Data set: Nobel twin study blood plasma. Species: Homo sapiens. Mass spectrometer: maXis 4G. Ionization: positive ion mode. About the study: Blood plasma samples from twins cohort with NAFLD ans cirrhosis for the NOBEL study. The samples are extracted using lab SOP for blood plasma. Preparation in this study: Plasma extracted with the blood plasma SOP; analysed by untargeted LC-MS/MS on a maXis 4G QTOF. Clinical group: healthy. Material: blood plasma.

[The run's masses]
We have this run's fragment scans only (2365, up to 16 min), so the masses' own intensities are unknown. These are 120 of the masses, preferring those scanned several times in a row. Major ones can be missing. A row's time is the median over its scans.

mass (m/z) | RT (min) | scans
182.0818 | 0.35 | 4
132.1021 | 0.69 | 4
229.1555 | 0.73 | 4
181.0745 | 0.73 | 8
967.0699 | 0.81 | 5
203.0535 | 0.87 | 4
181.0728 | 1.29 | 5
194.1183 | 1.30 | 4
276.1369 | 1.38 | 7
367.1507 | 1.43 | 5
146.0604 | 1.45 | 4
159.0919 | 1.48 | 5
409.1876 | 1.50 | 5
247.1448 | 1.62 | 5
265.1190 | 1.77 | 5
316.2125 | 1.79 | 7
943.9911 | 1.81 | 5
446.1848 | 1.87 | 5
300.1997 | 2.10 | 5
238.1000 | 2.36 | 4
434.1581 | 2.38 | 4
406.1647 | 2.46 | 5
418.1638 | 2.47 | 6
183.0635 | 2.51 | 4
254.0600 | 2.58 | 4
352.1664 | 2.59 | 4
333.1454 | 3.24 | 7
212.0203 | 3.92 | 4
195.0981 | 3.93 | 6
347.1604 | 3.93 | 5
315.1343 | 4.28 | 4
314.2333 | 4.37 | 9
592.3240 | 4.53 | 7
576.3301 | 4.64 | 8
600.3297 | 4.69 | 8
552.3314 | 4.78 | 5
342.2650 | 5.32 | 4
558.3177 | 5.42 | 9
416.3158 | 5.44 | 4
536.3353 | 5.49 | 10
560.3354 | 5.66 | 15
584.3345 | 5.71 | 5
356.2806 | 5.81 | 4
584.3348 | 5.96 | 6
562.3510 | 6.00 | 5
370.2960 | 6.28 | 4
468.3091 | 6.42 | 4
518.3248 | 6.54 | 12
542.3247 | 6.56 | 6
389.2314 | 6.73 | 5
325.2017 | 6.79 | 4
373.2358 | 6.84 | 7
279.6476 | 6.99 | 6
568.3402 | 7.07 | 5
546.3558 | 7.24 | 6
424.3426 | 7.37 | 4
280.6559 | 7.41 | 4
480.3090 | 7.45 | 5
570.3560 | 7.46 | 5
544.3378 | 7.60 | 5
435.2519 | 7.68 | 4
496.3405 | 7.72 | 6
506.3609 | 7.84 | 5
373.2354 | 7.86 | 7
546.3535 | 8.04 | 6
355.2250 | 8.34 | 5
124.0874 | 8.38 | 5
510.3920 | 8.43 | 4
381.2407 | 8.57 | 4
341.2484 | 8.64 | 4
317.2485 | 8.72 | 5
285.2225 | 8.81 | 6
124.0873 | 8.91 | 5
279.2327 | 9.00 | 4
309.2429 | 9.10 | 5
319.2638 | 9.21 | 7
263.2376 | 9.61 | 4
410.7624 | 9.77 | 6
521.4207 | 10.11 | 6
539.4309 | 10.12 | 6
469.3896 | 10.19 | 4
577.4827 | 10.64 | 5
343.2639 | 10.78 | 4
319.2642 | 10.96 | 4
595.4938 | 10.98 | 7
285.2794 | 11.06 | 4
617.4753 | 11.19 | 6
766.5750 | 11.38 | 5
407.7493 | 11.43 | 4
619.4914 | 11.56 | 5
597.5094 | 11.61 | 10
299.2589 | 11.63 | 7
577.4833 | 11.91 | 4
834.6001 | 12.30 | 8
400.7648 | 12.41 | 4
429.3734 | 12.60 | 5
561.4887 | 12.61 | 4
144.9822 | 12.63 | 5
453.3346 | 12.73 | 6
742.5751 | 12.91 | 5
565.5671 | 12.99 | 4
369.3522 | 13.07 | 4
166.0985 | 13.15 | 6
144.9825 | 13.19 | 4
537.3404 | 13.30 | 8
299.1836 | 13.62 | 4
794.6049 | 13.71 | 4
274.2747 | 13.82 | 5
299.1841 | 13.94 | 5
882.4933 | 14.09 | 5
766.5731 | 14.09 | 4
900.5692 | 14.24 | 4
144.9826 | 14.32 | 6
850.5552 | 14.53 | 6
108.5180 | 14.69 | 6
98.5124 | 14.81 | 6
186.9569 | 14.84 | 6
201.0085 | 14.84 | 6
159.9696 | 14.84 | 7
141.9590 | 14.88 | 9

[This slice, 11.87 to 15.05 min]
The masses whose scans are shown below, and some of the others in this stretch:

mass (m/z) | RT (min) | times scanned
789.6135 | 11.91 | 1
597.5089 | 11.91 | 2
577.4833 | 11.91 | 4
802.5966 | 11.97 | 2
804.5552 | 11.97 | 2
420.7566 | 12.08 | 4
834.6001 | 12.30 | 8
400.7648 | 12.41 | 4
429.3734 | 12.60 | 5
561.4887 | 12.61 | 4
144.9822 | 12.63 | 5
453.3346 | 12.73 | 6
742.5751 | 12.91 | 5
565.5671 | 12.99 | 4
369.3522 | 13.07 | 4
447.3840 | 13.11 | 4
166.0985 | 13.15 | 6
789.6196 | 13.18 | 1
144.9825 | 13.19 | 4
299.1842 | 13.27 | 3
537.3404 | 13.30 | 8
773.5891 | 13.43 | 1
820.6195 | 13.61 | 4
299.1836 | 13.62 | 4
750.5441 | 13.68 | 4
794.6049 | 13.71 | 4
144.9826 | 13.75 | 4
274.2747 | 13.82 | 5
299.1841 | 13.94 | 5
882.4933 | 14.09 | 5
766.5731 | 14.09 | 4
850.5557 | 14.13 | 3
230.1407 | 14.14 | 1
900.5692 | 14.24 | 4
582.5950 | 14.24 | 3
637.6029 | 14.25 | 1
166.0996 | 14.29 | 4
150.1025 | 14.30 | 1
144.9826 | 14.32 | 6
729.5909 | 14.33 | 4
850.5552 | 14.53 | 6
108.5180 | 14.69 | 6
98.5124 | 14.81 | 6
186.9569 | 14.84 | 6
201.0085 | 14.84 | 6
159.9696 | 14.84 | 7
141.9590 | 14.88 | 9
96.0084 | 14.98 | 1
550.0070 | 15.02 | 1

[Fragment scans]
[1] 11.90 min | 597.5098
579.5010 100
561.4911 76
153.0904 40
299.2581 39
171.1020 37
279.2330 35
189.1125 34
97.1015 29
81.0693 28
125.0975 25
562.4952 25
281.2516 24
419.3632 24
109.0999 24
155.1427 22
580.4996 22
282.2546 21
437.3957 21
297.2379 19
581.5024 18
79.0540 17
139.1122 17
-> Composition C36H69O6+; not identified further. Confidence 0.93.
Peaks: 79.0540 C6H7+ | 81.0693 C6H9+ | 97.1015 C7H13+ | 139.1122 C9H15O+ | 153.0904 C9H13O2+ | 155.1427 C10H19O+ | 171.1020 C9H15O3+ | 189.1125 C9H17O4+ | 279.2330 C18H31O2+ | 299.2581 C18H35O3+ | 561.4911 C36H65O4+ (2 H2O lost) | 579.5010 C36H67O5+ (H2O lost)

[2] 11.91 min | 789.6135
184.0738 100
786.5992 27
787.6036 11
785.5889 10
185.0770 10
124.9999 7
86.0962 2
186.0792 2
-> Tentative composition C43H86N2O8P+.
Peaks: 124.9999 C2H6O4P+ | 184.0738 C5H15NO4P+

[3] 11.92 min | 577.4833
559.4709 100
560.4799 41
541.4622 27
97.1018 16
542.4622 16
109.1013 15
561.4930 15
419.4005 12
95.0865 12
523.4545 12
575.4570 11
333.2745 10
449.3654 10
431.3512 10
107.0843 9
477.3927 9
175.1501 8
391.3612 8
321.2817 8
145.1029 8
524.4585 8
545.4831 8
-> Composition C36H65O5+; not identified further. Confidence 0.91.
Peaks: 95.0865 C7H11+ | 97.1018 C7H13+ | 109.1013 C8H13+ | 431.3512 C28H47O3+ | 449.3654 C28H49O4+ | 477.3927 C30H53O4+ | 523.4545 C36H59O2+ (3 H2O lost) | 541.4622 C36H61O3+ (2 H2O lost) | 559.4709 C36H63O4+ (H2O lost) | 560.4799 C36H64O4+•

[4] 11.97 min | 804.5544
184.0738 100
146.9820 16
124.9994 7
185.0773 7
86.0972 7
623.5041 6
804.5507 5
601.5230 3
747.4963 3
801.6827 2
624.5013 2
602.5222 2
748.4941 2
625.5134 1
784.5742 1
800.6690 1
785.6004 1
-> Lipid PC 38:7 (C46H78NO8P, [M+H]+); chains and positions are not fixed. Confidence 0.91.
Peaks: 86.0972 C5H12N+ | 124.9994 C2H6O4P+ | 184.0738 C5H15NO4P+ | 804.5507 C46H79NO8P+ precursor

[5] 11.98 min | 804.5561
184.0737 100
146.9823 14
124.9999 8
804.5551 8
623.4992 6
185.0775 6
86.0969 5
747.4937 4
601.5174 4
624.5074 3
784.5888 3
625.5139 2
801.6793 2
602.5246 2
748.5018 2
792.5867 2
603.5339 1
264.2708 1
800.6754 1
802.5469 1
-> Lipid PC 38:7 (C46H78NO8P, [M+H]+); chains and positions are not fixed. Confidence 0.96.
Peaks: 86.0969 C5H12N+ | 124.9999 C2H6O4P+ | 184.0737 C5H15NO4P+ | 747.4937 C43H72O8P+ (C3H7N lost) | 804.5551 C46H79NO8P+ precursor

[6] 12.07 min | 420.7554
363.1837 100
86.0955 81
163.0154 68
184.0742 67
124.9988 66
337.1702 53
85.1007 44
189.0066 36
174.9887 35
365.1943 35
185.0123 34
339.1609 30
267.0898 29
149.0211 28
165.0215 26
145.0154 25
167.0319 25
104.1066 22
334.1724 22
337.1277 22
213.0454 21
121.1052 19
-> Low-mass fragments fit 104.1066 C5H14NO+, 85.1007 C6H13+.

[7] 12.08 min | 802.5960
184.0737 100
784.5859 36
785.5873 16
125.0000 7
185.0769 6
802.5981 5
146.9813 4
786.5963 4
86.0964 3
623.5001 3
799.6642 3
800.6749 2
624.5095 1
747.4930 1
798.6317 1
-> C44H85NO9P+; most likely C44H84NO9P as [M+H]+. No structure assigned. Confidence 0.90. Class: Glycerophospholipids.
Peaks: 125.0000 C2H6O4P+ | 184.0737 C5H15NO4P+ | 784.5859 C44H83NO8P+ (H2O lost) | 802.5981 C44H85NO9P+ precursor

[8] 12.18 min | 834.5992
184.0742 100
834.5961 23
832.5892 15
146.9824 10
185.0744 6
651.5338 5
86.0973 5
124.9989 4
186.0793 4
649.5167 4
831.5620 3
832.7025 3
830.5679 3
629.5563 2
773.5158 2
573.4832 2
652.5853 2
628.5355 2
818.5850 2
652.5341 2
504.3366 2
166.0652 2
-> Lipid PC 40:6 (C48H84NO8P, [M+H]+); chains and positions are not fixed. Confidence 0.93.
Peaks: 86.0973 C5H12N+ | 184.0742 C5H15NO4P+ | 834.5961 C48H85NO8P+ precursor

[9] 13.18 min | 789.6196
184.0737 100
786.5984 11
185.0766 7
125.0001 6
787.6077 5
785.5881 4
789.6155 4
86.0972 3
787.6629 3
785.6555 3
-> A weak lead: PC 36:1, C44H86NO8P, [M+H]+. The selected precursor is its M+1 isotope peak. Confidence 0.64.

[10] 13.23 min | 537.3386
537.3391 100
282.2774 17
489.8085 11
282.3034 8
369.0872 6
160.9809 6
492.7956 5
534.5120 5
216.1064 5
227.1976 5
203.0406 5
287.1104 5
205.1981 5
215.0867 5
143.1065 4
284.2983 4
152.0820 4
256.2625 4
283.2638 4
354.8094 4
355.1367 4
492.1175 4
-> Tentative composition C28H50NaO8+. The call may need more than this one scan.

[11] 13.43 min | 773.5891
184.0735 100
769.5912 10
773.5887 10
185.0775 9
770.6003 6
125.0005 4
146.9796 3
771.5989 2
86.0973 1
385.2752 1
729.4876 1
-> Tentative composition C43H83NO8P+.

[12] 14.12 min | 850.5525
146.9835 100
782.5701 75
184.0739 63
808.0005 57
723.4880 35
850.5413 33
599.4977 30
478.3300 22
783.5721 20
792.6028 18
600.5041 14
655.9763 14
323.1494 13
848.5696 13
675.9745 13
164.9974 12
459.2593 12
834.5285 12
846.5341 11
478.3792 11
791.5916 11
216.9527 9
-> Unknown.

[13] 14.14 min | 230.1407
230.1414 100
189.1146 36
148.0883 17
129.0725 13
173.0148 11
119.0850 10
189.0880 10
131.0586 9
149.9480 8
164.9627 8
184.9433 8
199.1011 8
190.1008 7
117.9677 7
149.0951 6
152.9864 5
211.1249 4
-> Tentative composition C12H16N5+. Another ion of the same compound would help confirm this.

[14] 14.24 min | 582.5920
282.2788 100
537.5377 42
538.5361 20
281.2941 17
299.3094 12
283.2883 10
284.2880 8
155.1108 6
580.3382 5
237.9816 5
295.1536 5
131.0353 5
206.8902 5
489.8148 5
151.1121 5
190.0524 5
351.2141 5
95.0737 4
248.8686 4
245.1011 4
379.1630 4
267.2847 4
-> [M+NH4]+ of C36H72N2O2; a weak lead is N-[2-(hexadecanoylamino)ethyl]octadecanamide, CCCCCCCCCCCCCCCCCC(=O)NCCNC(=O)CCCCCCCCCCCCCCC or something close to it. This scan alone may not settle the call. Confidence 0.63.
Peaks: 151.1121 C10H15O+ | 281.2941 C18H37N2+ | 282.2788 C18H36NO+ | 537.5377 C34H69N2O2+ (C2H7N lost)

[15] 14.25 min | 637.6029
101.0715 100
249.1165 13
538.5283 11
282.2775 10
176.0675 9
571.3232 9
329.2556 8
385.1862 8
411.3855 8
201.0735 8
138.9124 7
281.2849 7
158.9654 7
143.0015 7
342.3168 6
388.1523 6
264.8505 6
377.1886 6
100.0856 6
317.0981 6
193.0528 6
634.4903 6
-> Low-mass fragments fit 101.0715 C4H9N2O+. Ranked ion formulas (unconfirmed): C43H77N2O+, score 0.11.

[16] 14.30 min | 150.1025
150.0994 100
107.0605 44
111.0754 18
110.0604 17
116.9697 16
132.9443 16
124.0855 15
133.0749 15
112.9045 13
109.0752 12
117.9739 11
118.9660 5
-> Neutral losses: NH3 to 133.0749. Low-mass fragments fit 107.0605 C6H7N2+.

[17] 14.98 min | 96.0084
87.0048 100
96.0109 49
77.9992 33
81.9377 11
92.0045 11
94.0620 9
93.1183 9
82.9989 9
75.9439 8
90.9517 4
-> Tentative composition C4H2NO2+. Possibly formed in the source. Much of the strong signal is not assigned to this ion.

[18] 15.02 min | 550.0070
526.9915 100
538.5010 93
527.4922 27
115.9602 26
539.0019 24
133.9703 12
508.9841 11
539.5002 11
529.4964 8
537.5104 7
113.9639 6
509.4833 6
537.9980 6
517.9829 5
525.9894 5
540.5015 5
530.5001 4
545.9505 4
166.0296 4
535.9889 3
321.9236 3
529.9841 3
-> Reads as inorganic or metal-containing ion. This scan alone may not settle the call. Confidence 0.56.

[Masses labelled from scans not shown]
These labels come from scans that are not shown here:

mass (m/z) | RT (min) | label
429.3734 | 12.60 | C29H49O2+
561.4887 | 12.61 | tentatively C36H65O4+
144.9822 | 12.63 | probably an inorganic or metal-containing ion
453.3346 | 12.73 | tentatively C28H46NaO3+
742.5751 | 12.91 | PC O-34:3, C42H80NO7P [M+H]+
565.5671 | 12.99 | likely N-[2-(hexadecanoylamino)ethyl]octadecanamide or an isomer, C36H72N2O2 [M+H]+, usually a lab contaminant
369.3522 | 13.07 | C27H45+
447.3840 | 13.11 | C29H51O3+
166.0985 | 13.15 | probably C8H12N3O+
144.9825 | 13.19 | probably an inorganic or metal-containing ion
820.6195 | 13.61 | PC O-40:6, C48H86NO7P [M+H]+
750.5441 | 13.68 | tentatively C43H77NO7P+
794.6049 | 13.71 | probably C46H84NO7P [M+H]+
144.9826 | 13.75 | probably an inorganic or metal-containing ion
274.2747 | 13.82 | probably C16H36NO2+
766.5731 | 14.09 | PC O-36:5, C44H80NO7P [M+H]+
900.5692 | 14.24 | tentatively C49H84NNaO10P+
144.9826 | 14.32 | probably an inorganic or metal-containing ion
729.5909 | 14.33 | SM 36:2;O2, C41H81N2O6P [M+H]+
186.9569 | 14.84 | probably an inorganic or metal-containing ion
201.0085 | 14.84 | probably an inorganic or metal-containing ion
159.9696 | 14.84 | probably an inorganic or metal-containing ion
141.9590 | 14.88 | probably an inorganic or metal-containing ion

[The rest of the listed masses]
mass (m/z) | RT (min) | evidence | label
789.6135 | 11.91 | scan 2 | tentatively C43H86N2O8P+
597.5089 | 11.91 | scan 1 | C36H69O6+
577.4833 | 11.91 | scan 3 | C36H65O5+
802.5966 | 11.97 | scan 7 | probably C44H84NO9P [M+H]+
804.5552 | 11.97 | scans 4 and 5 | PC 38:7, C46H78NO8P [M+H]+
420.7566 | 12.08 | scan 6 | unlabelled
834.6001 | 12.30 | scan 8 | PC 40:6, C48H84NO8P [M+H]+
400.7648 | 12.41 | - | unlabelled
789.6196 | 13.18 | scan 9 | perhaps an isotope peak of C44H87NO8P+
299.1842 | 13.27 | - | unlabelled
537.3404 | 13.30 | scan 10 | tentatively C28H50NaO8+
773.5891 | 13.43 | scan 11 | perhaps an isotope peak of C43H83NO8P+
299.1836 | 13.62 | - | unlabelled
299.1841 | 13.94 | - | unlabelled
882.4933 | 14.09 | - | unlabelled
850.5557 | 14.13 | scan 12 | unlabelled
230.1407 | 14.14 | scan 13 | tentatively C12H16N5+
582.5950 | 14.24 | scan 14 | tentatively N-[2-(hexadecanoylamino)ethyl]octadecanamide or an isomer, C36H72N2O2 [M+NH4]+, usually a lab contaminant
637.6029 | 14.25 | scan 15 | unlabelled
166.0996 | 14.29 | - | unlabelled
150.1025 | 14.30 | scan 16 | unlabelled
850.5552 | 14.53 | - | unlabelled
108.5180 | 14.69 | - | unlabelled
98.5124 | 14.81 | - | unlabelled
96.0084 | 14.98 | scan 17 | tentatively C4H2NO2+ (the spectrum may be mixed)
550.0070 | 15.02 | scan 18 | probably an inorganic or metal-containing ion